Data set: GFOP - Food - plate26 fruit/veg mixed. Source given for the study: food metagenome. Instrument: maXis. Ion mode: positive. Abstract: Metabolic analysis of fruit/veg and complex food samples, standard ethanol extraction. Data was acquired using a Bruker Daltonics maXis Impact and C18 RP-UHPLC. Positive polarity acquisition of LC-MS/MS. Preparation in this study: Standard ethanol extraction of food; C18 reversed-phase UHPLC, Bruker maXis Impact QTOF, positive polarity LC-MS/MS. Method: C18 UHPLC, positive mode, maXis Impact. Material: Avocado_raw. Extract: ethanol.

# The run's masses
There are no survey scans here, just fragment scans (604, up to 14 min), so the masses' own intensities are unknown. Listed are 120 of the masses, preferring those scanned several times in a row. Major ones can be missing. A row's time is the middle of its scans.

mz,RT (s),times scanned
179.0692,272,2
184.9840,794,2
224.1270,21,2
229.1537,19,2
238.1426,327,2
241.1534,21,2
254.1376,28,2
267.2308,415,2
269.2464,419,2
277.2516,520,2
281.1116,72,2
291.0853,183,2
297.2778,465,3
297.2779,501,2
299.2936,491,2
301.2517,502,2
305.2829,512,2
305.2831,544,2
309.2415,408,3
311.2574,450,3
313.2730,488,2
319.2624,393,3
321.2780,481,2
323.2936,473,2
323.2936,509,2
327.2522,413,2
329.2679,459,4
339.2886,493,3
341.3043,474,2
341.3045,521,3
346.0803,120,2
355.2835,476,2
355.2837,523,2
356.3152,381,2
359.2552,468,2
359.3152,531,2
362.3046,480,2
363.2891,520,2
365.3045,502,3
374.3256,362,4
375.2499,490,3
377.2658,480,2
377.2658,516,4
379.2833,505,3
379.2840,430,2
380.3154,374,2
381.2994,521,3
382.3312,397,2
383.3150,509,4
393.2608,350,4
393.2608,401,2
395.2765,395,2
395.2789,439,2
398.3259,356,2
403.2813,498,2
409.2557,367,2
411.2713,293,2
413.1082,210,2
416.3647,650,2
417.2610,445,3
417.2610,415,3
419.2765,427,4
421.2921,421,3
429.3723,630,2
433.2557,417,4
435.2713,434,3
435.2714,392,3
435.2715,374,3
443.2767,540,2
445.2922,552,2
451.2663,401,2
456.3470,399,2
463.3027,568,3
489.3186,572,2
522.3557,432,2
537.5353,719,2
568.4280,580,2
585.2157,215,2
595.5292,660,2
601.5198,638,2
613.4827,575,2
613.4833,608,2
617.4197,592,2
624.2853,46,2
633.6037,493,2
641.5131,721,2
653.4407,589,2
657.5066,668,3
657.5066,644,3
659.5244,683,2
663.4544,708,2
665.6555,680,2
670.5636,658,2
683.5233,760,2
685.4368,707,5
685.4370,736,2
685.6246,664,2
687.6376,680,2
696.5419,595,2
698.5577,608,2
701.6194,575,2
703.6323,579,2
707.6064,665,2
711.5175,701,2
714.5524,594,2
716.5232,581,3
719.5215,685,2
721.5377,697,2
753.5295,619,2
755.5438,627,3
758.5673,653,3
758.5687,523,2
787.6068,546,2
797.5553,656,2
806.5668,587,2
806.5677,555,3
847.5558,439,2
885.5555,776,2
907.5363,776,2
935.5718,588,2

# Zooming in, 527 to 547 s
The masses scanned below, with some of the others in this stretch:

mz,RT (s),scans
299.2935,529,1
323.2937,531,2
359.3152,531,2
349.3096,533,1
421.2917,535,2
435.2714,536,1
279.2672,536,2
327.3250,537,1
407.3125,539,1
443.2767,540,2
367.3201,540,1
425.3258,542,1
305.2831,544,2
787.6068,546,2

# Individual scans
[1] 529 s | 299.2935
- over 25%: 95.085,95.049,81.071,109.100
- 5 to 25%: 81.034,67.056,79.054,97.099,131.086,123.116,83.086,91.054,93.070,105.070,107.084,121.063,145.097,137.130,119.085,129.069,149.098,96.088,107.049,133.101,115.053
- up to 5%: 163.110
Likely formula C19H38O2 ([M+H]+, ion C19H39O2+).

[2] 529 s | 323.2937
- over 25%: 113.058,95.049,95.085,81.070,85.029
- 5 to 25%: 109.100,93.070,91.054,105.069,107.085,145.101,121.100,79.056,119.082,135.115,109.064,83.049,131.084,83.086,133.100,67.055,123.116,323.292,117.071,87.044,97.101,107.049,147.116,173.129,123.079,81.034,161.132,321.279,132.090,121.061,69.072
Composition C21H39O2+; not identified further.

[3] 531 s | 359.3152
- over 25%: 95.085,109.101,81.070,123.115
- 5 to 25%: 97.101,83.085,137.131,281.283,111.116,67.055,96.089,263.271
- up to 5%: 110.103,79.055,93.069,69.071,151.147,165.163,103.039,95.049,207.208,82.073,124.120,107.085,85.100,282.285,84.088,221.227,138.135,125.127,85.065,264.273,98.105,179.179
Peaks explained: 109.101 C8H13+, 95.085 C7H11+, 81.070 C6H9+. Likely formula C21H42O4 ([M+H]+, ion C21H43O4+).
Structure candidates for C21H42O4 [M+H]+, most likely first:
- CCCCCCCCCCCCCCCC(O)CC(O)COC(C)=O (in silico) 0.19
- methyl 3,8-dihydroxyicosanoate, CCCCCCCCCCCCC(O)CCCCC(O)CC(=O)OC 0.03
- not listed 0.78

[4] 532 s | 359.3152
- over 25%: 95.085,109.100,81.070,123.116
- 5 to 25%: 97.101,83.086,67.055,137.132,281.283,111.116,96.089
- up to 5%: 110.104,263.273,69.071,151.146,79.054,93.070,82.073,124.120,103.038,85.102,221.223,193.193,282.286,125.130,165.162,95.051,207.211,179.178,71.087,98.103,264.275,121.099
Fragments: 109.100 C8H13+, 95.085 C7H11+. Likely formula C21H42O4 ([M+H]+, ion C21H43O4+).
Structure candidates for C21H42O4 [M+H]+, most likely first:
- CCCCCCCCCCCCCCCC(O)CC(O)COC(C)=O (in silico) 0.19
- methyl 3,8-dihydroxyicosanoate, CCCCCCCCCCCCC(O)CCCCC(O)CC(=O)OC 0.03
- not listed 0.78

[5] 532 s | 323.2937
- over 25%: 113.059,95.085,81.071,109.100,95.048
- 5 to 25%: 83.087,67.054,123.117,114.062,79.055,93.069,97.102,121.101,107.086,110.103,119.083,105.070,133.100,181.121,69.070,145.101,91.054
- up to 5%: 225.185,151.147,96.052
Fragment formulas: 113.059 C6H9O2+, 109.100 C8H13+, 95.085 C7H11+, 95.048 C6H7O+. Composition C21H39O2+; not identified further.

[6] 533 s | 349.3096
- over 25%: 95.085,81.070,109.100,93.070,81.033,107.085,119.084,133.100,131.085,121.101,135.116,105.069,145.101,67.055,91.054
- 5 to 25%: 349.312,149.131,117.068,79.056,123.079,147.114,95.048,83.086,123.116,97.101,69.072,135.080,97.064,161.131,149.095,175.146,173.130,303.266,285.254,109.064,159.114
Fragments: 109.100 C8H13+, 95.085 C7H11+, 81.070 C6H9+. Composition C23H41O2+; not identified further.

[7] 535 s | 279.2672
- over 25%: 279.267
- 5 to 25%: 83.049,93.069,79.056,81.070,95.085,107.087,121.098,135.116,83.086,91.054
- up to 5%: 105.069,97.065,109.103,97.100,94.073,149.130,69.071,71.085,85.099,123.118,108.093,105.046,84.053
Composition C19H35O+; not identified further.

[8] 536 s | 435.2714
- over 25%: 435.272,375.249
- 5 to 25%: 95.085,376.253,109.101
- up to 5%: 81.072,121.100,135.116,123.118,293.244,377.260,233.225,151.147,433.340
Likely formula C23H40O6 ([M+Na]+, ion C23H40NaO6+).
Structure candidates for C23H40O6 [M+Na]+, most likely first:
- 2,4-diacetyloxyheptadec-16-enyl acetate, C=CCCCCCCCCCCCC(CC(COC(C)=O)OC(C)=O)OC(C)=O 0.24
- not listed 0.76

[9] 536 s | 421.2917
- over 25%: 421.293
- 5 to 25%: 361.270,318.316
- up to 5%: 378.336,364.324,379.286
Neutral losses: C2H4O2 to 361.270. [M+Na]+ of C23H42O5; a weak lead is 2-methoxyethyl (Z,12R)-12-acetyloxyoctadec-9-enoate, CCCCCCC(CC=CCCCCCCCC(=O)OCCOC)OC(C)=O or something close to it.

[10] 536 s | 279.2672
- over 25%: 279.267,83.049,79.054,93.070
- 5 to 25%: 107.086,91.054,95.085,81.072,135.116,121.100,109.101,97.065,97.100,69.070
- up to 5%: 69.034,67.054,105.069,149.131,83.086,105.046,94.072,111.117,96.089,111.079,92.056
Peaks explained: 83.049 C5H7O+, 79.054 C6H7+. Composition C19H35O+; not identified further.

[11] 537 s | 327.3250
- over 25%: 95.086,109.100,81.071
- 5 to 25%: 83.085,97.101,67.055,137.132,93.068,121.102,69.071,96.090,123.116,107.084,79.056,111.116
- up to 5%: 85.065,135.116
Assigned ions: 109.100 C8H13+, 97.101 C7H13+, 95.086 C7H11+, 83.085 C6H11+. Likely formula C21H42O2 ([M+H]+, ion C21H43O2+).
Structure candidates for C21H42O2 [M+H]+, most likely first:
- henicos-12-ene-1,2-diol, CCCCCCCCC=CCCCCCCCCCC(O)CO 0.07
- 10-hydroxyhenicosan-2-one, CCCCCCCCCCCC(O)CCCCCCCC(C)=O 0.03
- not listed 0.90

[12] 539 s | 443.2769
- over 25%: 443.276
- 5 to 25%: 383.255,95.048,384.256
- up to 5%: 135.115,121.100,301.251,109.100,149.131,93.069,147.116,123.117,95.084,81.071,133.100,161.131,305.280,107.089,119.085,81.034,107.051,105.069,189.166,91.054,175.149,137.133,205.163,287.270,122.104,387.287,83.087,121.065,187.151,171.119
Comes out with scan 9, and the two masses fit one molecule, C23H42O5, as [M+Na]+ there and [M+2Na-H]+ here. Going by this scan only: Likely formula C25H40O5 ([M+Na]+, ion C25H40NaO5+).

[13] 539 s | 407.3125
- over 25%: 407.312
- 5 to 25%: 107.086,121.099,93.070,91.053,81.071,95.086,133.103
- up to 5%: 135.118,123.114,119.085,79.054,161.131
Tentative composition C25H43O4+.
Structure candidates for C25H42O4 [M+H]+, most likely first:
- Methyl Deoxycholate, COC(=O)CCC(C)C1CCC2C3CCC4CC(O)CCC4(C)C3CC(O)C12C 0.12
- not listed 0.88

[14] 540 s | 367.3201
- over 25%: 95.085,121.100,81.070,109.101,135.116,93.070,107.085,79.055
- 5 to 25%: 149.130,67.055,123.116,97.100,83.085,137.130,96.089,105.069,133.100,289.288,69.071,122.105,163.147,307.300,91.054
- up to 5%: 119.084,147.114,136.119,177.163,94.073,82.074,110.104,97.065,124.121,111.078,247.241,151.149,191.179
Composition C23H43O3+; not identified further.

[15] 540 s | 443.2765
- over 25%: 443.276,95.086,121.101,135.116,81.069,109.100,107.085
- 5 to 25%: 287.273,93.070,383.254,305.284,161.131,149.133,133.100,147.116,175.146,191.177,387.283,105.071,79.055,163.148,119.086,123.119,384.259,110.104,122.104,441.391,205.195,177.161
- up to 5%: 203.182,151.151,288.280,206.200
Comes out with scan 9, and the two masses fit one molecule, C23H42O5, as [M+Na]+ there and [M+2Na-H]+ here. Without that clue: Fragments: 135.116 C10H15+, 121.101 C9H13+, 109.100 C8H13+, 107.085 C8H11+, 95.086 C7H11+, 81.069 C6H9+. Likely formula C25H40O5 ([M+Na]+, ion C25H40NaO5+).

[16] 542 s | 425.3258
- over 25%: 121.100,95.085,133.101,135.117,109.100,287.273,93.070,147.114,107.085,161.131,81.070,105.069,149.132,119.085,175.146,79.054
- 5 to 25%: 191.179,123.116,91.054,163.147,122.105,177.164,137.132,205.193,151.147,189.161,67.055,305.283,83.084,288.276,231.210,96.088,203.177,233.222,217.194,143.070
Likely formula C25H44O5 ([M+H]+, ion C25H45O5+).

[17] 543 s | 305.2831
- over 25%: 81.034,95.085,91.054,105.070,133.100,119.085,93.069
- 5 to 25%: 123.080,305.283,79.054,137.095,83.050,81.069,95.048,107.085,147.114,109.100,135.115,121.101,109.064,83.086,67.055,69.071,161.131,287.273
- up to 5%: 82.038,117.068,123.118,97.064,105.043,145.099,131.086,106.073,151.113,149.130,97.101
Assigned ions: 95.085 C7H11+, 91.054 C7H7+, 81.034 C5H5O+. Composition C21H37O+; not identified further.

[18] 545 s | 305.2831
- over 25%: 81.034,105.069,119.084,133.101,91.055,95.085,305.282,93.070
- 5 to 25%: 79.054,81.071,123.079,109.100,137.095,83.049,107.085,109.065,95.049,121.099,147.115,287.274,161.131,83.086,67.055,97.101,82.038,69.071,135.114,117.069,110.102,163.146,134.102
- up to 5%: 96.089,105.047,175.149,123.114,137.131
Fragments: 133.101 C10H13+, 105.069 C8H9+, 81.034 C5H5O+. Composition C21H37O+; not identified further.

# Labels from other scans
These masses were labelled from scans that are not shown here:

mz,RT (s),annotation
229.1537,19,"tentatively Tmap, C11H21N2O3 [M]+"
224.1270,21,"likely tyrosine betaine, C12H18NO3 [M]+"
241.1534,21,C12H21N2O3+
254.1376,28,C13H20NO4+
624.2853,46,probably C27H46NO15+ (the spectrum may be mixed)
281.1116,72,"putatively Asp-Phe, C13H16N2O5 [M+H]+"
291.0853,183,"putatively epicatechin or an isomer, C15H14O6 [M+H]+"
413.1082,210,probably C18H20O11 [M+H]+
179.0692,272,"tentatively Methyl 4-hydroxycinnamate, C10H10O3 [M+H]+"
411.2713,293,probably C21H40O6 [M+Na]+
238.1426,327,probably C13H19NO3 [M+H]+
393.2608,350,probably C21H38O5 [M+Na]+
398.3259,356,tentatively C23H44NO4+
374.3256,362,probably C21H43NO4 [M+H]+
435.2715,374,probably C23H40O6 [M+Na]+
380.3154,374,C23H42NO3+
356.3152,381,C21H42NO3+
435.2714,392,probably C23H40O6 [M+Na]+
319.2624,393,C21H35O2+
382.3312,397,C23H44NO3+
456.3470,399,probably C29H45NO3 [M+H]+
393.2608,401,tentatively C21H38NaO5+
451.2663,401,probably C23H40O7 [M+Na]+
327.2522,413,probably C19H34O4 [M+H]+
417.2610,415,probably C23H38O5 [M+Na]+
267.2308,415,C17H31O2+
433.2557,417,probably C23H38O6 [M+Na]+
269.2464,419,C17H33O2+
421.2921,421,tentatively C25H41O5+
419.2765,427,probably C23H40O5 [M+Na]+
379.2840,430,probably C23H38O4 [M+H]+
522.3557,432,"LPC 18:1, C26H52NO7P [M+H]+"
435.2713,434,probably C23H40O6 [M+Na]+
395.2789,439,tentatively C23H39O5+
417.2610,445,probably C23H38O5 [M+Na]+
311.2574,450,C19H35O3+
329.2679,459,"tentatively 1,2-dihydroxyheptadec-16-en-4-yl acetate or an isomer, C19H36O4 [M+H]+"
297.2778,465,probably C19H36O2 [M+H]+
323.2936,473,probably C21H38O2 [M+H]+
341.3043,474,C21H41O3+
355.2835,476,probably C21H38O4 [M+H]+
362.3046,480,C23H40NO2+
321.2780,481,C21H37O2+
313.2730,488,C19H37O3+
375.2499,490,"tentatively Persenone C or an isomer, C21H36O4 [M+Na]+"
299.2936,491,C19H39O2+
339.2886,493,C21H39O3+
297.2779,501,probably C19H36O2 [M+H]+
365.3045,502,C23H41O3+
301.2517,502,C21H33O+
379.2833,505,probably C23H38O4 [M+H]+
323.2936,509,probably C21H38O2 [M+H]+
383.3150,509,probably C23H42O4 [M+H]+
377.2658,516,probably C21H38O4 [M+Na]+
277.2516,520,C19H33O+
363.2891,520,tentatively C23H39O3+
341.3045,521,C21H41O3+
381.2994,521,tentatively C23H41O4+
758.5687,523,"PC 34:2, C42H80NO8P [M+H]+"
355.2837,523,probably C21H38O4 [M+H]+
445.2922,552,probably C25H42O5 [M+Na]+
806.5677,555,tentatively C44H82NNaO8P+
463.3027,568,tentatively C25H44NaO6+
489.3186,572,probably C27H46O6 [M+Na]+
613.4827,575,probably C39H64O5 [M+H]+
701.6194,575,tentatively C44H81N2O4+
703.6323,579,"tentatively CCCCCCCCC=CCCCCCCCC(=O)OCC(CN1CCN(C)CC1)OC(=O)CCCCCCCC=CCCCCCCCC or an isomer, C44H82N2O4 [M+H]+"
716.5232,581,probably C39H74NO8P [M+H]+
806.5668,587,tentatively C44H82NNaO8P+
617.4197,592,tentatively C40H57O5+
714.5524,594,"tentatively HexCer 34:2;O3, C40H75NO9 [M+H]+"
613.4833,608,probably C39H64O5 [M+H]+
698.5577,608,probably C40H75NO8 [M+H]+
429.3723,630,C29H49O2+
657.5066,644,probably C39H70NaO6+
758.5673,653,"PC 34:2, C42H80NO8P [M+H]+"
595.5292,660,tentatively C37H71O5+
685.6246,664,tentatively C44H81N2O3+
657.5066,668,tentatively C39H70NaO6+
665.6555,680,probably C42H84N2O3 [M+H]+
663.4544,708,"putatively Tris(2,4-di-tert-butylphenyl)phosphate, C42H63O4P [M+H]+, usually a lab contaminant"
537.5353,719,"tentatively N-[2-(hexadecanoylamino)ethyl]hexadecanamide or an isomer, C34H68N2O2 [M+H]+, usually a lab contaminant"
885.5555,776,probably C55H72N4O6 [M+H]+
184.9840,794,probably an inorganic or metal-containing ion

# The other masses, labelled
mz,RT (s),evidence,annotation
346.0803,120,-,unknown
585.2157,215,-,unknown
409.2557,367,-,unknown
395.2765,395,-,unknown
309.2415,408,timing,probably [M+H-H2O]+ of the molecule that gives 327.2522 (C19H34O4)
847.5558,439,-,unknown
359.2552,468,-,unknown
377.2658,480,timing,probably [M+Na]+ of the molecule that gives 355.2835 (C21H38O4)
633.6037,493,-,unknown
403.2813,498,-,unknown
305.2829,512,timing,probably [M+H-H2O]+ of the molecule that gives 323.2936 (C21H38O2)
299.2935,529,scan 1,probably C19H38O2 [M+H]+
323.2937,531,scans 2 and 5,C21H39O2+
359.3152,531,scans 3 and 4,probably C21H42O4 [M+H]+
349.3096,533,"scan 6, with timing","C23H41O2+, though it may just be [M+Na]+ of the molecule that gives 327.3250 (C21H42O2)"
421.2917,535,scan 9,"tentatively 2-methoxyethyl (Z,12R)-12-acetyloxyoctadec-9-enoate or an isomer, C23H42O5 [M+Na]+"
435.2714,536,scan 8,probably C23H40O6 [M+Na]+
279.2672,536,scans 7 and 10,C19H35O+
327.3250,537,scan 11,probably C21H42O2 [M+H]+
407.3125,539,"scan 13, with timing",probably [M+H-H2O]+ of the molecule that gives 425.3258 (C25H44O5)
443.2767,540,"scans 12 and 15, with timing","probably C25H40O5 [M+Na]+, though it may just be [M+2Na-H]+ of the molecule that gives 421.2917 (C23H42O5)"
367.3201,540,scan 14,C23H43O3+
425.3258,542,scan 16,probably C25H44O5 [M+H]+
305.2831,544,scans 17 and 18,C21H37O+
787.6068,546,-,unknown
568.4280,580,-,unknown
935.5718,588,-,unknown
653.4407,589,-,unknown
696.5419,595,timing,probably [M+H-H2O]+ of the molecule that gives 714.5524 (tentatively HexCer 34:2;O3)
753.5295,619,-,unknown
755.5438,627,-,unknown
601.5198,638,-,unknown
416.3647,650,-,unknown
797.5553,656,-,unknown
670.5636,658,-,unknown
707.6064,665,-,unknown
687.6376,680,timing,probably [M+Na]+ of the molecule that gives 665.6555 (C42H84N2O3)
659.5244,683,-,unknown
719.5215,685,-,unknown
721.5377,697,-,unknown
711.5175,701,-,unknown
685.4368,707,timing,"probably [M+Na]+ of the molecule that gives 663.4544 (putatively Tris(2,4-di-tert-butylphenyl)phosphate), usually a lab contaminant"
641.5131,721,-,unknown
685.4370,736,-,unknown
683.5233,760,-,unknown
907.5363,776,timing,probably [M+Na]+ of the molecule that gives 885.5555 (C55H72N4O6)

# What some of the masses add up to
- At 413 s, 2 masses probably come from one molecule, C19H34O4: 327.2522 [M+H]+ and 309.2415 [M+H-H2O]+.
- At 476 s, 2 masses probably come from one molecule, C21H38O4: 355.2835 [M+H]+ and 377.2658 [M+Na]+.
- At 509 s, 2 masses probably come from one molecule, C21H38O2: 323.2936 [M+H]+ and 305.2829 [M+H-H2O]+.
- At 542 s, 2 masses probably come from one molecule, C25H44O5: 425.3258 [M+H]+ and 407.3125 [M+H-H2O]+.
- At 594 s, 2 masses probably come from one molecule, tentatively HexCer 34:2;O3 (C40H75NO9): 714.5524 [M+H]+ and 696.5419 [M+H-H2O]+.
- At 680 s, 2 masses probably come from one molecule, C42H84N2O3: 665.6555 [M+H]+ and 687.6376 [M+Na]+.
- At 708 s, 2 masses probably come from one molecule, putatively Tris(2,4-di-tert-butylphenyl)phosphate (C42H63O4P), usually a lab contaminant: 663.4544 [M+H]+ and 685.4368 [M+Na]+.
- At 776 s, 2 masses probably come from one molecule, C55H72N4O6: 885.5555 [M+H]+ and 907.5363 [M+Na]+.